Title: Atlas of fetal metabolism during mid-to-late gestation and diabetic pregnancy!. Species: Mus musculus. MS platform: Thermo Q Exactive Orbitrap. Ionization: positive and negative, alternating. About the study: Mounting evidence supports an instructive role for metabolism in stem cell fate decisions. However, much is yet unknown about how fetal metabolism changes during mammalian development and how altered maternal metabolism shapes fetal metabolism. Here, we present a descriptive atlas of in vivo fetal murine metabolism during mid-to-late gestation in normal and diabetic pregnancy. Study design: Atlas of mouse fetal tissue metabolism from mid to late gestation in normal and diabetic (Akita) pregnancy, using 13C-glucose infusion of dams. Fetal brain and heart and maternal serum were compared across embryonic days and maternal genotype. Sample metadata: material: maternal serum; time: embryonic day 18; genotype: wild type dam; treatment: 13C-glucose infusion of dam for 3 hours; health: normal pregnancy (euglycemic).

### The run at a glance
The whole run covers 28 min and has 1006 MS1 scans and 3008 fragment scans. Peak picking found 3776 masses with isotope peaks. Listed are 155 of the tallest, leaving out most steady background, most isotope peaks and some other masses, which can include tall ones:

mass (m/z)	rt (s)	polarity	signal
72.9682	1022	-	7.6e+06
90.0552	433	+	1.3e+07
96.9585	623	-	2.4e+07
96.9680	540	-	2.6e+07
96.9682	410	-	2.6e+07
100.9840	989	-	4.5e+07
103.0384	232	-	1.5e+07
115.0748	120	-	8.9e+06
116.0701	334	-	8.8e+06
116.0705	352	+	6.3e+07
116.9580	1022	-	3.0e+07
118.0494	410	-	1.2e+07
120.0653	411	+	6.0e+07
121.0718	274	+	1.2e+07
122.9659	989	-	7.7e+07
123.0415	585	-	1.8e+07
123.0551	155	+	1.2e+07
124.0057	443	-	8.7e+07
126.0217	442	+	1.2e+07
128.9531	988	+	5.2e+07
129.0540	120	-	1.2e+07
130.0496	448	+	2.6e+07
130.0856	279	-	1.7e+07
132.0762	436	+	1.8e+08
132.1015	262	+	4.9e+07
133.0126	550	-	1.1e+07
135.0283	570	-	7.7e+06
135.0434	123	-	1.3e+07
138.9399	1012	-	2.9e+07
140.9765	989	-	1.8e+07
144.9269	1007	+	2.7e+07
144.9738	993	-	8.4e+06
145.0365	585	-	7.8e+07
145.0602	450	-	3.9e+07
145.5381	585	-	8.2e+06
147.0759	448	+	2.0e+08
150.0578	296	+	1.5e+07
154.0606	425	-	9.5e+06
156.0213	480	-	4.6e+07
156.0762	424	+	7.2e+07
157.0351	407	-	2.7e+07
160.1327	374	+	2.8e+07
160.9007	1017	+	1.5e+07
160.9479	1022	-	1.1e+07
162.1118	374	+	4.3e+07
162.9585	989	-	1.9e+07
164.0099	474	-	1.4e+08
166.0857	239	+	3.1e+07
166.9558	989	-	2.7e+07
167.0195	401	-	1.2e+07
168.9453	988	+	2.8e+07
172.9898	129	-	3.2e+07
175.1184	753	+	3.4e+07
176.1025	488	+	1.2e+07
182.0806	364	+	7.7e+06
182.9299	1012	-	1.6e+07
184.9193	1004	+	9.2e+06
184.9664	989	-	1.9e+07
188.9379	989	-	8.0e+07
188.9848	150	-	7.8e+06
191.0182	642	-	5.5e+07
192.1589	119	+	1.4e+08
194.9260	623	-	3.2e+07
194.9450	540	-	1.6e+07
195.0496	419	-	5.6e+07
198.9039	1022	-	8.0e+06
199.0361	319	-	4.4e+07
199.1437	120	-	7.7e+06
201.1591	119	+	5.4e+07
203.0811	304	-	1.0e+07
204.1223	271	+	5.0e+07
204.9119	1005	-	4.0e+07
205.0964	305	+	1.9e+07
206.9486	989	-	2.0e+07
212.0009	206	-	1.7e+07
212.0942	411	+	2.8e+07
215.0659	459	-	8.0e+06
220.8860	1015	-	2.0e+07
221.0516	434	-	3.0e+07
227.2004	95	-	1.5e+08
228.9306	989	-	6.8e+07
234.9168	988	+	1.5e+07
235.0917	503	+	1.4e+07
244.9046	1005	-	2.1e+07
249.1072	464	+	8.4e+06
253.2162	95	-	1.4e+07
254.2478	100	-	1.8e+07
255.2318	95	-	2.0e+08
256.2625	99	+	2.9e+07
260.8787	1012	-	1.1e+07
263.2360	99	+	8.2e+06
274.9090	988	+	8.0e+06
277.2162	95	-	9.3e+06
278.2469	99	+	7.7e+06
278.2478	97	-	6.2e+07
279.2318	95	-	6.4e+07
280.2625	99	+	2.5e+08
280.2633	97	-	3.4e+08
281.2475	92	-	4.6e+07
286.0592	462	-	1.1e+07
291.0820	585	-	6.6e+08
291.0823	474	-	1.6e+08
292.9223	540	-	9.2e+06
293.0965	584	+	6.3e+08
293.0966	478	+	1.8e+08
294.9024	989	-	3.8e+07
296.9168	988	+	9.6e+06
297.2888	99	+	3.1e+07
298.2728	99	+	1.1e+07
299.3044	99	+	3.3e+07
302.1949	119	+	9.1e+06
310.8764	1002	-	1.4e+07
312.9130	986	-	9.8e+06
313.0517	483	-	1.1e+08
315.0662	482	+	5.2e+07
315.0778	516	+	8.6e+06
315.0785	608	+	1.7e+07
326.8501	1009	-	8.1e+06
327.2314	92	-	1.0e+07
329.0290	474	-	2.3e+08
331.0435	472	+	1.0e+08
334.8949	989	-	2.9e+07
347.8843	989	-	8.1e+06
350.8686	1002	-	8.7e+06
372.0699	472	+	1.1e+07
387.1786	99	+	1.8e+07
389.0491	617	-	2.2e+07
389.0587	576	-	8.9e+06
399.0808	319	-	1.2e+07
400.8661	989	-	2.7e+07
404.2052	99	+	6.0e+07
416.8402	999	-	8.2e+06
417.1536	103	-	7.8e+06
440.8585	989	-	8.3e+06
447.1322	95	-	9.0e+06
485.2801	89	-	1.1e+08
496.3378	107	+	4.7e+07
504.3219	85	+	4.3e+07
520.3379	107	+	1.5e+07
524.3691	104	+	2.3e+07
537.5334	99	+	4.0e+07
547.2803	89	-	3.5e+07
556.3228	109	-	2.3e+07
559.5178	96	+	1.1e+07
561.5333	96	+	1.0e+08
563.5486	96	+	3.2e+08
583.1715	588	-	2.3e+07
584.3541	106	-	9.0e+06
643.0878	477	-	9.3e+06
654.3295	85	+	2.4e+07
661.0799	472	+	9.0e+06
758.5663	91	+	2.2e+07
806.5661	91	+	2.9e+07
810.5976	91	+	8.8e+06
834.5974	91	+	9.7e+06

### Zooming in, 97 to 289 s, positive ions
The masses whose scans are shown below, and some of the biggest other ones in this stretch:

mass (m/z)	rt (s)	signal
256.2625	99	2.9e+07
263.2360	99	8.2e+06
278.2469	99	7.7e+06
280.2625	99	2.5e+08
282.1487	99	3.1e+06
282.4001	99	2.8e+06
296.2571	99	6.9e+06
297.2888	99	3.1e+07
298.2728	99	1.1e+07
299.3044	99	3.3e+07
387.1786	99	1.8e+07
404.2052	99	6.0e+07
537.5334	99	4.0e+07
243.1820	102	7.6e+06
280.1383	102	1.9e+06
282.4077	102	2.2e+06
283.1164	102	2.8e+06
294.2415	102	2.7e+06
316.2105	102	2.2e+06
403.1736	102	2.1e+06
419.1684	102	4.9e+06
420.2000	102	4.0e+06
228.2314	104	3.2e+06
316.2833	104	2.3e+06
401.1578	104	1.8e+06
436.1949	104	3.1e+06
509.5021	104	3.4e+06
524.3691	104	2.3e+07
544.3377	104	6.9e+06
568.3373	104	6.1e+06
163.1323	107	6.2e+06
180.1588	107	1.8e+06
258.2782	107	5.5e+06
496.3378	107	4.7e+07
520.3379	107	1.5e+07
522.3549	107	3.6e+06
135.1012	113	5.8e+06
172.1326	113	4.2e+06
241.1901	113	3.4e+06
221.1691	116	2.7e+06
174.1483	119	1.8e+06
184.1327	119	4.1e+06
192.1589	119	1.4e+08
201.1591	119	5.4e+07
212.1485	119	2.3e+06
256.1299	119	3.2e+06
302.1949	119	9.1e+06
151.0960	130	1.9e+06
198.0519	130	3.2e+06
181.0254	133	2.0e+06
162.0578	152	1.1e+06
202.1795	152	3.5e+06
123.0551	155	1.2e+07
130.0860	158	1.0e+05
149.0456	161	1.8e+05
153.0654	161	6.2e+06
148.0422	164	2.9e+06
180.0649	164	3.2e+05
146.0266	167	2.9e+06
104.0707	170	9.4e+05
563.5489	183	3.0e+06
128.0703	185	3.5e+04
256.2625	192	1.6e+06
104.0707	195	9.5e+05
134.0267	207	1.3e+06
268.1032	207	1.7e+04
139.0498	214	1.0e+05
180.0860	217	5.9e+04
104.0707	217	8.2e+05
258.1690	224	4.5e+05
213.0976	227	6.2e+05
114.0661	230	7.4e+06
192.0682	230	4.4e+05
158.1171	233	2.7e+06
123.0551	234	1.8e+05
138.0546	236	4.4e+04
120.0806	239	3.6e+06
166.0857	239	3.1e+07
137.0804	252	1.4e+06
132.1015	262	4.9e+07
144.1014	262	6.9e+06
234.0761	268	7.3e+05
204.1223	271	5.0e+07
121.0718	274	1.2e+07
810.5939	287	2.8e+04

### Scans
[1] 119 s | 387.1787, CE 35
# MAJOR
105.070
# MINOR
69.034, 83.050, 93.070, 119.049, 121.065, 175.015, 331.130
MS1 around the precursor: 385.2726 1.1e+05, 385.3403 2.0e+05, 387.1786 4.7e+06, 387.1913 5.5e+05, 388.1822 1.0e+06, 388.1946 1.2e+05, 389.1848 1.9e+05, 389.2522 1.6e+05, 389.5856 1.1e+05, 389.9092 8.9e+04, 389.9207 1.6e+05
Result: Likely formula C22H26O6 ([M+H]+, ion C22H27O6+). (p = 0.90).
Structure candidates for C22H26O6 [M+H]+, most likely first: Cc1ccc(C2OC3COC(c4ccc(C)cc4)OC3C(C(O)CO)O2)cc1 (0.51) | Cc1ccc(C2OCC(C3OC(c4ccc(C)cc4)OC3C(O)CO)O2)cc1 (0.05) | Cc1ccc(C2OCC(C(O)C(O)C3COC(c4ccc(C)cc4)O3)O2)cc1 (0.04) | other (0.40)
Annotated peaks: 121.065: C8H9O+ | 105.070: C8H9+ | 93.070: C7H9+

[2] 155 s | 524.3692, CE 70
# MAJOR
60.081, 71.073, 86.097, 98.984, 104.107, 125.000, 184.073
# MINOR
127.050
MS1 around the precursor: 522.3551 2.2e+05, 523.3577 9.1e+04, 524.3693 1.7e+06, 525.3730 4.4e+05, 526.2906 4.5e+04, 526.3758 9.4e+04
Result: The ion is C26H55NO7P+. (p = 1.00).
Annotated peaks: 184.073: C5H15NO4P+ | 125.000: C2H6O4P+ | 104.107: C5H14NO+ | 98.984: H4O4P+ | 86.097: C5H12N+ | 60.081: C3H10N+

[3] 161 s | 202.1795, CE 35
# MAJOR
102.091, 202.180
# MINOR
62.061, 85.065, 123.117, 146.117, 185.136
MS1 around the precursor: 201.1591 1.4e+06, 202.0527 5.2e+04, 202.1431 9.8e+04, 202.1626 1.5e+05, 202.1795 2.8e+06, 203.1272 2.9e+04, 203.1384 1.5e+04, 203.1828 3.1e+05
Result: [M+H]+ of C11H23NO2, probably 4-Hydroxy-1-(2-hydroxyethyl)-2,2,6,6-tetramethylpiperidine, CC1(C)CC(O)CC(C)(C)N1CCO. (p = 0.78).
Structure candidates for C11H23NO2 [M+H]+, most likely first: 4-Hydroxy-1-(2-hydroxyethyl)-2,2,6,6-tetramethylpiperidine, CC1(C)CC(O)CC(C)(C)N1CCO (0.78) | 1-(2-hydroxyethyl)-2,2,5,6-tetramethylpiperidin-4-ol, CC1C(O)CC(C)(C)N(CCO)C1C (0.04) | 1-(2-hydroxyethyl)-2,2,5,5-tetramethylpiperidin-4-ol, CC1(C)CN(CCO)C(C)(C)CC1O (0.04) | other (0.14)
Annotated peaks: 202.180: C11H24NO2+ (precursor) | 146.117: C7H16NO2+ (loss of C4H8) | 123.117: C9H15+ | 102.091: C5H12NO+ | 85.065: C5H9O+ | 62.061: C2H8NO+

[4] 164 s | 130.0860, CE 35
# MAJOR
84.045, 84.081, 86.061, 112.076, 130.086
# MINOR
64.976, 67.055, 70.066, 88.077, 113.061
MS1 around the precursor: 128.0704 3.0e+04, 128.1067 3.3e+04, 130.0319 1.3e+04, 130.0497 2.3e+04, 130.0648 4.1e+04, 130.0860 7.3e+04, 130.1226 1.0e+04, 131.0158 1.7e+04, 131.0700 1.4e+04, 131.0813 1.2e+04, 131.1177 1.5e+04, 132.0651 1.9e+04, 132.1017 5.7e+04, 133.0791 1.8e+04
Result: Likely formula C6H11NO2 ([M+H]+, ion C6H12NO2+). (p = 0.85) The spectrum may be mixed.
Annotated peaks: 130.086: C6H12NO2+ (precursor) | 113.061: C6H9O2+ (loss of NH3) | 112.076: C6H10NO+ (loss of H2O) | 88.077: C4H10NO+ (loss of C2H2O) | 86.061: C4H8NO+ (loss of C2H4O) | 84.081: C5H10N+ (loss of CH2O2) | 84.045: C4H6NO+ (loss of C2H6O) | 70.066: C4H8N+ (loss of C2H4O2) | 67.055: C5H7+ (loss of CH5NO2)

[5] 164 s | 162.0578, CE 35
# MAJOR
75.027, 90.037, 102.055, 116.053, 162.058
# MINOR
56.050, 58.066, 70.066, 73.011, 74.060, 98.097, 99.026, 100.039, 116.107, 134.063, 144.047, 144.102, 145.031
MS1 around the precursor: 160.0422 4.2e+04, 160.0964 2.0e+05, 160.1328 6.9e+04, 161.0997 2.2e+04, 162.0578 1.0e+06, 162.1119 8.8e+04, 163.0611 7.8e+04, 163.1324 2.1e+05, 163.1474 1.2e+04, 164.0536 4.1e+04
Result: The ion is C6H12NO2S+. (p = 0.99).
Structure candidates for C6H11NO2S [M+H]+, most likely first: 2-methyl-1,3-thiazinane-4-carboxylic acid, CC1NC(C(=O)O)CCS1 (0.07) | 2-(ethenylamino)-4-sulfanylbutanoic acid, C=CNC(CCS)C(=O)O (0.06) | O=C1SCCC1NCCO (in silico) (0.05) | other (0.82)
Annotated peaks: 162.058: C6H12NO2S+ (precursor) | 145.031: C6H9O2S+ (loss of NH3) | 144.047: C6H10NOS+ (loss of H2O) | 116.053: C5H10NS+ (loss of CH2O2) | 102.055: C4H8NO2+ (loss of C2H4S) | 99.026: C5H7S+ (loss of CH5NO2) | 98.097: C6H12N+ (loss of O2S) | 90.037: C3H8NS+ (loss of C3H4O2) | 75.027: C3H7S+ (loss of C3H5NO2) | 73.011: C3H5S+ (loss of C3H7NO2) | 70.066: C4H8N+ (loss of C2H4O2S) | 58.066: C3H8N+ | 56.050: C3H6N+

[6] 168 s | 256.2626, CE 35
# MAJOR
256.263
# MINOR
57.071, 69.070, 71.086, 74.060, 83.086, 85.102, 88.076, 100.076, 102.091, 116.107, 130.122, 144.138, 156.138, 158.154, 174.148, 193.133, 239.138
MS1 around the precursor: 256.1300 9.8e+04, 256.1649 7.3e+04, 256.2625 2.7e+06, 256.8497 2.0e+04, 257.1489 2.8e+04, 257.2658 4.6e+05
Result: [M+H]+ of C16H33NO; probably Palmitamide, CCCCCCCCCCCCCCCC(N)=O or a near isomer. (p = 0.88). Class: Fatty Acyls.
Annotated peaks: 256.263: C16H34NO+ (precursor) | 158.154: C9H20NO+ (loss of C7H14) | 156.138: C9H18NO+ | 144.138: C8H18NO+ | 130.122: C7H16NO+ | 116.107: C6H14NO+ | 102.091: C5H12NO+ | 100.076: C5H10NO+ | 88.076: C4H10NO+ | 85.102: C6H13+ | 83.086: C6H11+ | 74.060: C3H8NO+ | 71.086: C5H11+ | 69.070: C5H9+ | 57.071: C4H9+

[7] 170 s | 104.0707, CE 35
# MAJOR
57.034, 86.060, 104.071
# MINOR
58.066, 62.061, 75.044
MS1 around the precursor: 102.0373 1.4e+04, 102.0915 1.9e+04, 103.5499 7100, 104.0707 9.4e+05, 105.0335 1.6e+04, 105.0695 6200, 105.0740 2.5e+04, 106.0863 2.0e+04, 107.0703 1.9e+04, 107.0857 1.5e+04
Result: Tentatively 3-aminoisobutanoic acid, CC(CN)C(=O)O or a related isomer (C4H9NO2, [M+H]+). (p = 0.70).
Structure candidates for C4H9NO2 [M+H]+, most likely first: 3-aminoisobutanoic acid, CC(CN)C(=O)O (0.40) | other (0.60)
Annotated peaks: 104.071: C4H10NO2+ (precursor) | 86.060: C4H8NO+ (loss of H2O) | 75.044: C3H7O2+ (loss of CH3N) | 62.061: C2H8NO+ (loss of C2H2O) | 57.034: C3H5O+ (loss of CH5NO)

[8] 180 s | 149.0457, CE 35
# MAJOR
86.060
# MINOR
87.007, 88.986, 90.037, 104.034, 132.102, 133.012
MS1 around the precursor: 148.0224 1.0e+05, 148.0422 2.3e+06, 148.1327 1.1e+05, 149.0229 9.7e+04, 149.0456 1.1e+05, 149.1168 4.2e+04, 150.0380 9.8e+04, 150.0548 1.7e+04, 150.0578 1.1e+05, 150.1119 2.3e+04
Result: The ion is C5H10NO2S+. What was isolated is the M+1 isotope of that ion. (p = 0.95) The spectrum may be mixed.

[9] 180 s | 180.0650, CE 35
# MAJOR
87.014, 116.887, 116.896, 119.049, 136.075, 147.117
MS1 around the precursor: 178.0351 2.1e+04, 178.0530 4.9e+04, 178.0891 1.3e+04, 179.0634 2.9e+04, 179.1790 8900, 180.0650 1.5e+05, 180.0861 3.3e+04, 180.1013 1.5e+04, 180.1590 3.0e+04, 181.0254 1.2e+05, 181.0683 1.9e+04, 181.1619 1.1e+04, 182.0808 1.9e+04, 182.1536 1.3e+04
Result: Best ion formula, uncertain: C9H10NO3+. Much of the strong signal is not assigned to this ion.

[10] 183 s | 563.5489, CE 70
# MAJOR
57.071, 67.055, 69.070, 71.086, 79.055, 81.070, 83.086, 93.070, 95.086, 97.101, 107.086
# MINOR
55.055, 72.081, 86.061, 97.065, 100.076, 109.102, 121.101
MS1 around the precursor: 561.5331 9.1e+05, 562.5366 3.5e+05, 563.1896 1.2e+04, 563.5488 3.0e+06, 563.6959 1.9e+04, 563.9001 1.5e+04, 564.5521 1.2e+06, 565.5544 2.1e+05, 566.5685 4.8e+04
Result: Best ion formula, uncertain: C36H71N2O2+. Another ion of the same compound would help confirm this. (p = 0.62).
Annotated peaks: 121.101: C9H13+ | 109.102: C8H13+ | 107.086: C8H11+ | 100.076: C5H10NO+ | 97.101: C7H13+ | 97.065: C6H9O+ | 95.086: C7H11+ | 93.070: C7H9+ | 86.061: C4H8NO+ | 83.086: C6H11+ | 81.070: C6H9+ | 79.055: C6H7+ | 72.081: C4H10N+ | 71.086: C5H11+ | 69.070: C5H9+ | 67.055: C5H7+ | 57.071: C4H9+ | 55.055: C4H7+

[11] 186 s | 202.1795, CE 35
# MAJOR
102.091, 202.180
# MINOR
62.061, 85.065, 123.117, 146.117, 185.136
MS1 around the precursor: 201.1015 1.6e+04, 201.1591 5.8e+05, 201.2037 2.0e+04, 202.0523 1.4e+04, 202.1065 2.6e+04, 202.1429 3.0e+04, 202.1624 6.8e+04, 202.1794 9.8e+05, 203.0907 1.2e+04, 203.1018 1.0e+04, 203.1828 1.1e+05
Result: [M+H]+ of C11H23NO2, probably 4-Hydroxy-1-(2-hydroxyethyl)-2,2,6,6-tetramethylpiperidine, CC1(C)CC(O)CC(C)(C)N1CCO. (p = 0.78). Class: Piperidines.
Structure candidates for C11H23NO2 [M+H]+, most likely first: 4-Hydroxy-1-(2-hydroxyethyl)-2,2,6,6-tetramethylpiperidine, CC1(C)CC(O)CC(C)(C)N1CCO (0.78) | 1-(2-hydroxyethyl)-2,2,5,6-tetramethylpiperidin-4-ol, CC1C(O)CC(C)(C)N(CCO)C1C (0.04) | 1-(2-hydroxyethyl)-2,2,5,5-tetramethylpiperidin-4-ol, CC1(C)CN(CCO)C(C)(C)CC1O (0.04) | other (0.14)
Annotated peaks: 202.180: C11H24NO2+ (precursor) | 146.117: C7H16NO2+ (loss of C4H8) | 123.117: C9H15+ | 102.091: C5H12NO+ | 85.065: C5H9O+ | 62.061: C2H8NO+

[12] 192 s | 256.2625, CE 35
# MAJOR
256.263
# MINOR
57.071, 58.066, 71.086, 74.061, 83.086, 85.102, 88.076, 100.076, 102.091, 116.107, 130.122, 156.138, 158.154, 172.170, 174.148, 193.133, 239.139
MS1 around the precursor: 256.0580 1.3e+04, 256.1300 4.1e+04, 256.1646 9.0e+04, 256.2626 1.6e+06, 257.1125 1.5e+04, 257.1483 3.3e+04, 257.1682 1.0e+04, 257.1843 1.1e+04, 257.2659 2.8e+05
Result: [M+H]+ of C16H33NO; probably Palmitamide, CCCCCCCCCCCCCCCC(N)=O or a near isomer. (p = 0.88).
Annotated peaks: 256.263: C16H34NO+ (precursor) | 172.170: C10H22NO+ (loss of C6H12) | 158.154: C9H20NO+ (loss of C7H14) | 156.138: C9H18NO+ | 130.122: C7H16NO+ | 116.107: C6H14NO+ | 102.091: C5H12NO+ | 100.076: C5H10NO+ | 88.076: C4H10NO+ | 85.102: C6H13+ | 83.086: C6H11+ | 74.061: C3H8NO+ | 71.086: C5H11+ | 58.066: C3H8N+ | 57.071: C4H9+

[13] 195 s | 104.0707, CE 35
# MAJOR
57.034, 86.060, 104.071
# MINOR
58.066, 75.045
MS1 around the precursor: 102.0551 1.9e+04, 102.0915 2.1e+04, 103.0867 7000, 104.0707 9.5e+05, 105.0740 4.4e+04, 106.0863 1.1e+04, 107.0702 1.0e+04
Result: Tentatively 3-aminoisobutanoic acid, CC(CN)C(=O)O or a related isomer (C4H9NO2, [M+H]+). (p = 0.70).
Structure candidates for C4H9NO2 [M+H]+, most likely first: 3-aminoisobutanoic acid, CC(CN)C(=O)O (0.40) | other (0.60)
Annotated peaks: 104.071: C4H10NO2+ (precursor) | 86.060: C4H8NO+ (loss of H2O) | 58.066: C3H8N+ (loss of CH2O2) | 57.034: C3H5O+ (loss of CH5NO)

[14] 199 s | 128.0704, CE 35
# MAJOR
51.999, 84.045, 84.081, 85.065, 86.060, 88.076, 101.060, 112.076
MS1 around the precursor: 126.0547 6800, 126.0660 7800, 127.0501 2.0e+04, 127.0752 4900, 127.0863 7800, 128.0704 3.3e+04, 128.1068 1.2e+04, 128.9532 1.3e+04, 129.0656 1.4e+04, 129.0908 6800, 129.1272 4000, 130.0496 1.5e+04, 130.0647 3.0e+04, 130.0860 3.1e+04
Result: Best ion formula, uncertain: C6H10NO2+. (p = 0.73).
Annotated peaks: 101.060: C5H9O2+ (loss of HCN) | 86.060: C4H8NO+ (loss of C2H2O) | 85.065: C5H9O+ (loss of HNCO) | 84.081: C5H10N+ (loss of CO2) | 84.045: C4H6NO+ (loss of C2H4O)

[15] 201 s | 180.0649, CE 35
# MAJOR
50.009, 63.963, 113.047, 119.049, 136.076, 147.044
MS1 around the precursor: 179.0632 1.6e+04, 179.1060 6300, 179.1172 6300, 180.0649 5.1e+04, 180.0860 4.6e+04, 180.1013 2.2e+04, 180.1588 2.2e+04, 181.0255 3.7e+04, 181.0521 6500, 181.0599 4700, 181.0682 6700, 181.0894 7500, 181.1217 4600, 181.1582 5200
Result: Best ion formula, uncertain: C9H10NO3+. (p = 0.74) The spectrum may be mixed.
Structure candidates for C9H9NO3 [M+H]+, most likely first: 3,4-dihydro-1,2-benzoxazine-2-carboxylic acid, O=C(O)N1CCc2ccccc2O1 (0.10) | 4-Acetamidobenzoic acid, CC(=O)Nc1ccc(C(=O)O)cc1 (0.05) | other (0.85)
Annotated peaks: 136.076: C8H10NO+ (loss of CO2) | 119.049: C8H7O+ (loss of CH3NO2)

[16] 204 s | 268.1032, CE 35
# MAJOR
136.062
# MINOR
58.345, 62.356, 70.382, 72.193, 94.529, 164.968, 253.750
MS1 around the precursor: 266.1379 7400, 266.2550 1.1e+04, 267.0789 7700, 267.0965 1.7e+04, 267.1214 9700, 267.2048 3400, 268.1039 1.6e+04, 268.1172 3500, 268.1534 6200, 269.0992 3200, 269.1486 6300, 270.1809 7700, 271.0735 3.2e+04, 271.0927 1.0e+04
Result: Likely formula C10H13N5O4 ([M+H]+, ion C10H14N5O4+). (p = 0.73).
Structure candidates for C10H13N5O4 [M+H]+, most likely first: Adenosine, Nc1ncnc2c1ncn2C1OC(CO)C(O)C1O (0.27) | 2-(hydroxymethyl)-5-(2-imino-1H-purin-9-yl)oxolane-3,4-diol, N=c1nc2c(c[nH]1)ncn2C1OC(CO)C(O)C1O (0.04) | other (0.69)
Annotated peaks: 136.062: C5H6N5+

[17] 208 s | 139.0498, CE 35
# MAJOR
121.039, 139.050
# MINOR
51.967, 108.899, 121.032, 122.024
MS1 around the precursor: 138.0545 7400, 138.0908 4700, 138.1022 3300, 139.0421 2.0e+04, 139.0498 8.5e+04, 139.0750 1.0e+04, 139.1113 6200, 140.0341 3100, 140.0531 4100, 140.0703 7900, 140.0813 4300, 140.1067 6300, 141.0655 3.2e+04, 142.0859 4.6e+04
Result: Likely formula C6H6N2O2 ([M+H]+, ion C6H7N2O2+). (p = 0.77).
Annotated peaks: 139.050: C6H7N2O2+ (precursor) | 122.024: C6H4NO2+ (loss of NH3) | 121.039: C6H5N2O+ (loss of H2O)

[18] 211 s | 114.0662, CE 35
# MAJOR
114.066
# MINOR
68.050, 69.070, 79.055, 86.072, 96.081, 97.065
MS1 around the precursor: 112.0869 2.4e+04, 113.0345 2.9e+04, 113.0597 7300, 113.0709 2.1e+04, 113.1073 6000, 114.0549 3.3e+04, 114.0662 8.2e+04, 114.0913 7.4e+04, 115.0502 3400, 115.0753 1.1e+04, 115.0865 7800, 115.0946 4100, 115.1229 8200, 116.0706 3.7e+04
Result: The ion is C4H8N3O+. This scan alone may not settle the call. The spectrum may be mixed.

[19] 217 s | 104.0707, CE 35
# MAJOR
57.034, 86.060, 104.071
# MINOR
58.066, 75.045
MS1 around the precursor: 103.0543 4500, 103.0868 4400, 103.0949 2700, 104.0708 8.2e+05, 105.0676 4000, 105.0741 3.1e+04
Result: Tentatively 3-aminoisobutanoic acid, CC(CN)C(=O)O or a related isomer (C4H9NO2, [M+H]+). (p = 0.70).
Structure candidates for C4H9NO2 [M+H]+, most likely first: 3-aminoisobutanoic acid, CC(CN)C(=O)O (0.40) | other (0.60)
Annotated peaks: 104.071: C4H10NO2+ (precursor) | 86.060: C4H8NO+ (loss of H2O) | 75.045: C3H7O2+ (loss of CH3N) | 58.066: C3H8N+ (loss of CH2O2) | 57.034: C3H5O+ (loss of CH5NO)

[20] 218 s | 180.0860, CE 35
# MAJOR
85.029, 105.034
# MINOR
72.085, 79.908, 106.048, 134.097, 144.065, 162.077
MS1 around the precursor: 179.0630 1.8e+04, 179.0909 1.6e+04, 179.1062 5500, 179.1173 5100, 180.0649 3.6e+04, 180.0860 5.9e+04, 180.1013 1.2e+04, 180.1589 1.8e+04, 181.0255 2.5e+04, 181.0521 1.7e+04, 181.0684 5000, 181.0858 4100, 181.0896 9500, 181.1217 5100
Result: Best ion formula, uncertain: C6H14NO5+. Much of the strong signal is not assigned to this ion. The spectrum may be mixed.

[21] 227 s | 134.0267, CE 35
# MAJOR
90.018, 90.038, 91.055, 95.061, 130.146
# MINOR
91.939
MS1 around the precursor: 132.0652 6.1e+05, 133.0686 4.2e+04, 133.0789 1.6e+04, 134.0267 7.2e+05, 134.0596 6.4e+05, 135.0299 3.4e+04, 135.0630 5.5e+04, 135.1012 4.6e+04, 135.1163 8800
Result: Best ion formula, uncertain: C4H8NO2S+. This scan alone may not settle the call. Much of the strong signal is not assigned to this ion. The spectrum may be mixed.

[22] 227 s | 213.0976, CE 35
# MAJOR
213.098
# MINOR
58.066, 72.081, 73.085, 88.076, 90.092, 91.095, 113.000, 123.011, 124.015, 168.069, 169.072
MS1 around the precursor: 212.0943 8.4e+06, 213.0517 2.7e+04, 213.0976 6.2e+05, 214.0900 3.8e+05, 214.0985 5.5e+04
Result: The ion is C7H18NO4S+. What was isolated is the M+1 isotope of that ion.

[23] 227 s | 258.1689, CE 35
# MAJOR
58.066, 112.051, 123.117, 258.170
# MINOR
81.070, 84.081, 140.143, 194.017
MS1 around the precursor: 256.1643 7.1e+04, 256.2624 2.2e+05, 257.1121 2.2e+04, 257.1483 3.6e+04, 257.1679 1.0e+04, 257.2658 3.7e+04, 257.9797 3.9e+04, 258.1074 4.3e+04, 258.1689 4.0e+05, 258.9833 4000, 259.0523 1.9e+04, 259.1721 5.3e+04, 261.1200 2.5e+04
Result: Best ion formula, uncertain: C13H24NO4+. (p = 0.50).
Structure candidates for C13H23NO4 [M+H]+, most likely first: 4-oxo-4-(2,2,6,6-tetramethylpiperidin-4-yl)oxybutanoic acid, CC1(C)CC(OC(=O)CCC(=O)O)CC(C)(C)N1 (0.43) | other (0.57)
Annotated peaks: 258.170: C13H24NO4+ (precursor) | 140.143: C9H18N+ | 123.117: C9H15+ | 84.081: C5H10N+ | 81.070: C6H9+ | 58.066: C3H8N+

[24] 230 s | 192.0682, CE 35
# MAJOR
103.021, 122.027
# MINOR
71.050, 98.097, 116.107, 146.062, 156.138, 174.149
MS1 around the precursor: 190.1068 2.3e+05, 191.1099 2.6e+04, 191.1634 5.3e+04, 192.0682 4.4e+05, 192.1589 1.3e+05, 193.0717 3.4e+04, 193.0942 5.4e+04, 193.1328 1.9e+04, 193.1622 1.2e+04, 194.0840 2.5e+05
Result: Likely formula C7H13NO3S ([M+H]+, ion C7H14NO3S+). (p = 0.99).
Structure candidates for C7H13NO3S [M+H]+, most likely first: CC(=O)CCSCC(N)C(=O)O (in silico) (0.18) | 2-amino-3-(4-oxobutan-2-ylsulfanyl)propanoic acid, CC(CC=O)SCC(N)C(=O)O (0.07) | other (0.75)
Annotated peaks: 122.027: C3H8NO2S+ (loss of C4H6O) | 116.107: C6H14NO+ (loss of CO2S) | 103.021: C4H7OS+ (loss of C3H7NO2) | 98.097: C6H12N+ (loss of CH2O3S) | 71.050: C4H7O+

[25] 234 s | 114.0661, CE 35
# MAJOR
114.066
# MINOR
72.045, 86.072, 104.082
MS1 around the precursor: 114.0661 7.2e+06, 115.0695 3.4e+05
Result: [M+H]+ of C4H7N3O, probably Creatinine, CN1CC(=O)NC1=N. (p = 0.71).
Structure candidates, most likely first: Creatinine, CN1CC(=O)NC1=N as [M+H]+ (0.71) | Creatine, CN(CC(=O)O)C(=N)N as [M+H-H2O]+ (0.05) | other (0.24)
Annotated peaks: 114.066: C4H8N3O+ (precursor) | 86.072: C3H8N3+ (loss of CO) | 72.045: C3H6NO+ (loss of CH2N2)

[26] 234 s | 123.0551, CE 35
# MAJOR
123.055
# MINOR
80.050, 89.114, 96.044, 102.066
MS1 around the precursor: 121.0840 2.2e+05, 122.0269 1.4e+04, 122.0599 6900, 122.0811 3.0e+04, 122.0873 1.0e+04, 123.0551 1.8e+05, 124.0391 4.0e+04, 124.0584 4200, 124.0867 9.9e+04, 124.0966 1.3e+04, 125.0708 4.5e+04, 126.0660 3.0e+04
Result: Likely formula C6H6N2O ([M+H]+, ion C6H7N2O+). (p = 0.92).
Annotated peaks: 123.055: C6H7N2O+ (precursor) | 96.044: C5H6NO+ (loss of HCN) | 80.050: C5H6N+ (loss of HNCO)

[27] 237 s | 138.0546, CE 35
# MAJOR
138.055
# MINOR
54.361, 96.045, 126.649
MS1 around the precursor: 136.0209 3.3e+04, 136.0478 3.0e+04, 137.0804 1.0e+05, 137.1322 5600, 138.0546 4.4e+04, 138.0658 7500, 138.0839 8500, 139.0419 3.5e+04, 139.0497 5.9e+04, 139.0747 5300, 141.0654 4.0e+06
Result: The ion is C7H8NO2+. This scan alone may not settle the call.

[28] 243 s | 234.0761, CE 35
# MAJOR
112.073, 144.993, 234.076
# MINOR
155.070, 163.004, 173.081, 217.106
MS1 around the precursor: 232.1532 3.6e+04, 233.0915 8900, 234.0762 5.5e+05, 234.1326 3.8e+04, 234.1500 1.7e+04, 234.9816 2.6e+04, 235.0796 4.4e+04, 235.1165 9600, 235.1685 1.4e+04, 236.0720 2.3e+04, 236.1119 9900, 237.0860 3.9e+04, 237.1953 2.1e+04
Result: [M+Na]+ of C7H17NO4S; best candidate, uncertain: C[N+](C)(CCO)CCCS(=O)(=O)[O-]. (p = 0.58). Class: Organic sulfonic acids and derivatives.
Structure candidates for C7H17NO4S [M+Na]+, most likely first: C[N+](C)(CCO)CCCS(=O)(=O)[O-] (0.58) | other (0.42)
Annotated peaks: 234.076: C7H17NNaO4S+ (precursor) | 163.004: C3H8NaO4S+ (loss of C4H9N) | 144.993: C3H6NaO3S+ (loss of C4H11NO) | 112.073: C4H11NNaO+

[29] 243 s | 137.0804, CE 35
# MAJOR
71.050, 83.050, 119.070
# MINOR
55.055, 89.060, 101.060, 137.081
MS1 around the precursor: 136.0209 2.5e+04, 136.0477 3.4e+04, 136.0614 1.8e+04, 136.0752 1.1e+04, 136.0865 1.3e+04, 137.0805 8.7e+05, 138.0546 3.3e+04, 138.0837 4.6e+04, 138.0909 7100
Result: [M+H]+ of C5H12O4, probably Pentaerythritol, OCC(CO)(CO)CO. (p = 0.73). Class: Organooxygen compounds.
Structure candidates for C5H12O4 [M+H]+, most likely first: Pentaerythritol, OCC(CO)(CO)CO (0.73) | 2-Methylerythritol, CC(O)(CO)C(O)CO (0.04) | other (0.23)
Annotated peaks: 137.081: C5H13O4+ (precursor) | 119.070: C5H11O3+ (loss of H2O) | 101.060: C5H9O2+ (loss of 2 H2O) | 89.060: C4H9O2+ (loss of CH4O2) | 83.050: C5H7O+ (loss of 3 H2O) | 71.050: C4H7O+

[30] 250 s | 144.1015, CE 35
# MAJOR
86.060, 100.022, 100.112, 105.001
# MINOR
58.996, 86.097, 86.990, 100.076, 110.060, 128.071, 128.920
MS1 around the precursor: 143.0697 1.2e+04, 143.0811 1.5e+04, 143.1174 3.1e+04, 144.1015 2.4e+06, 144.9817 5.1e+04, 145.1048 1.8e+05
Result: The ion is C7H14NO2+. Much of the strong signal is not assigned to this ion.

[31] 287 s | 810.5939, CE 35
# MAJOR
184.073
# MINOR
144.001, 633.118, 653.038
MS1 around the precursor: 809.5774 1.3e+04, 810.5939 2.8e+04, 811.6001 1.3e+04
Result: Likely formula C46H84NO8P ([M+H]+, ion C46H85NO8P+). (p = 0.87). Class: Glycerophospholipids.
Annotated peaks: 184.073: C5H15NO4P+

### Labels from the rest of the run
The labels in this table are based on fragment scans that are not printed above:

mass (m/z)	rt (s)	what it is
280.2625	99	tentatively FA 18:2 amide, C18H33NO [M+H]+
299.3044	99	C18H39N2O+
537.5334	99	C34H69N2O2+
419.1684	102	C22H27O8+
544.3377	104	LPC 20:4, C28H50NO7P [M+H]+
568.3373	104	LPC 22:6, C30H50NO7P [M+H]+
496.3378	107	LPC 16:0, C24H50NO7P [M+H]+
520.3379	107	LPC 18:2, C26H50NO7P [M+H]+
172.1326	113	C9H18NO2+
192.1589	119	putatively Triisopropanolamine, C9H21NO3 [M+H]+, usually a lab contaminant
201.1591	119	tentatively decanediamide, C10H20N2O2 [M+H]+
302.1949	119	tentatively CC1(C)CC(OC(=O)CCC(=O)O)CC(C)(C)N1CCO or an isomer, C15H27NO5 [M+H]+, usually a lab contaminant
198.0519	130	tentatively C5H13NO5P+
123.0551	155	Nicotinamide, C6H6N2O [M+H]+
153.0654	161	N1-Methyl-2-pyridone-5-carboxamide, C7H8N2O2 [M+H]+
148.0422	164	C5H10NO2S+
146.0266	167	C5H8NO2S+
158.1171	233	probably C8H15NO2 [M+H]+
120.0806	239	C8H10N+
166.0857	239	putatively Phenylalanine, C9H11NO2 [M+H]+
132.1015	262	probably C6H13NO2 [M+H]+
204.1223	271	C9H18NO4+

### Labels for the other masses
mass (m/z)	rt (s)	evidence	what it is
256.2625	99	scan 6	likely Palmitamide or an isomer, C16H33NO [M+H]+, usually a lab contaminant
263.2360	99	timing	probably [M+H-NH3]+ of the molecule that gives 280.2625 (tentatively FA 18:2 amide)
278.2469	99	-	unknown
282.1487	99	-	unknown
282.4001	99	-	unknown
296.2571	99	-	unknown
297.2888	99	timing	probably [M+NH4]+ of the molecule that gives 280.2625 (tentatively FA 18:2 amide)
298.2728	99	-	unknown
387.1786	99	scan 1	probably C22H26O6 [M+H]+
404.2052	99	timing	probably [M+NH4]+ of the molecule that gives 387.1786 (C22H26O6)
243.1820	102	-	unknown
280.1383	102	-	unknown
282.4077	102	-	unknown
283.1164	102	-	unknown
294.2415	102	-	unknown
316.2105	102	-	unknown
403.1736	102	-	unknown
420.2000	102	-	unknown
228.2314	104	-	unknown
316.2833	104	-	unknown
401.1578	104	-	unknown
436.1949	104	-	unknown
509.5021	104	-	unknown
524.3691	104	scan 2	C26H55NO7P+
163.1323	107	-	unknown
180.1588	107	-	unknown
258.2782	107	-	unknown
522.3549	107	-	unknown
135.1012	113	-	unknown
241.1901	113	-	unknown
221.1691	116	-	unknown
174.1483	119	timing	probably [M+H-H2O]+ of the molecule that gives 192.1589 (putatively Triisopropanolamine), usually a lab contaminant
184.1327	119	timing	probably [M+H-NH3]+ of the molecule that gives 201.1591 (tentatively decanediamide)
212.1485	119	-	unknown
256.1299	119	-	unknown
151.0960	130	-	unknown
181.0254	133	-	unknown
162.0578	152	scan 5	C6H12NO2S+
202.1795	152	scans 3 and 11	likely 4-Hydroxy-1-(2-hydroxyethyl)-2,2,6,6-tetramethylpiperidine, C11H23NO2 [M+H]+, usually a lab contaminant
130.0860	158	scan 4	probably C6H11NO2 [M+H]+ (the spectrum may be mixed)
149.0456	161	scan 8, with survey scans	probably an isotope peak of 148.0422
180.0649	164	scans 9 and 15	tentatively C9H10NO3+ (the spectrum may be mixed)
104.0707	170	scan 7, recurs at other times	tentatively 3-aminoisobutanoic acid or an isomer, C4H9NO2 [M+H]+ (perhaps background, or a peak's tail)
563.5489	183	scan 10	tentatively C36H71N2O2+
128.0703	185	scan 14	tentatively C6H10NO2+
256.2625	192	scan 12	likely Palmitamide or an isomer, C16H33NO [M+H]+, usually a lab contaminant
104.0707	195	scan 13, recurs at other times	tentatively 3-aminoisobutanoic acid or an isomer, C4H9NO2 [M+H]+ (perhaps background, or a peak's tail)
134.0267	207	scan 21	tentatively C4H8NO2S+ (the spectrum may be mixed)
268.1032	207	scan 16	probably C10H13N5O4 [M+H]+
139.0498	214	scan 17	probably C6H6N2O2 [M+H]+
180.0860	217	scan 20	tentatively C6H14NO5+ (the spectrum may be mixed)
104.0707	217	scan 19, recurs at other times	tentatively 3-aminoisobutanoic acid or an isomer, C4H9NO2 [M+H]+ (perhaps background, or a peak's tail)
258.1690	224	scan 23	tentatively C13H24NO4+
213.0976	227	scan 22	perhaps an isotope peak of C7H18NO4S+
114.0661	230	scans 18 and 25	likely Creatinine, C4H7N3O [M+H]+
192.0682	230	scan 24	probably C7H13NO3S [M+H]+
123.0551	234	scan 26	probably C6H6N2O [M+H]+
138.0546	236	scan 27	probably C7H8NO2+
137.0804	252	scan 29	likely Pentaerythritol, C5H12O4 [M+H]+
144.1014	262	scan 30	probably C7H14NO2+ (the spectrum may be mixed)
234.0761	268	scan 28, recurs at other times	tentatively C[N+](C)(CCO)CCCS(=O)(=O)[O-], C7H17NO4S [M+Na]+, usually a lab contaminant (perhaps background, or a peak's tail)
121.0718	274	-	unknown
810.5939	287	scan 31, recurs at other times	probably C46H84NO8P [M+H]+ (perhaps background, or a peak's tail)

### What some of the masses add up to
- At 99 s, 3 masses probably come from one molecule, tentatively FA 18:2 amide (C18H33NO): 280.2625 [M+H]+, 297.2888 [M+NH4]+ and 263.2360 [M+H-NH3]+.
- At 99 s, 2 masses probably come from one molecule, C22H26O6: 387.1786 [M+H]+ and 404.2052 [M+NH4]+.
- At 119 s, 2 masses probably come from one molecule, putatively Triisopropanolamine (C9H21NO3), usually a lab contaminant: 192.1589 [M+H]+ and 174.1483 [M+H-H2O]+.
- At 119 s, 2 masses probably come from one molecule, tentatively decanediamide (C10H20N2O2): 201.1591 [M+H]+ and 184.1327 [M+H-NH3]+.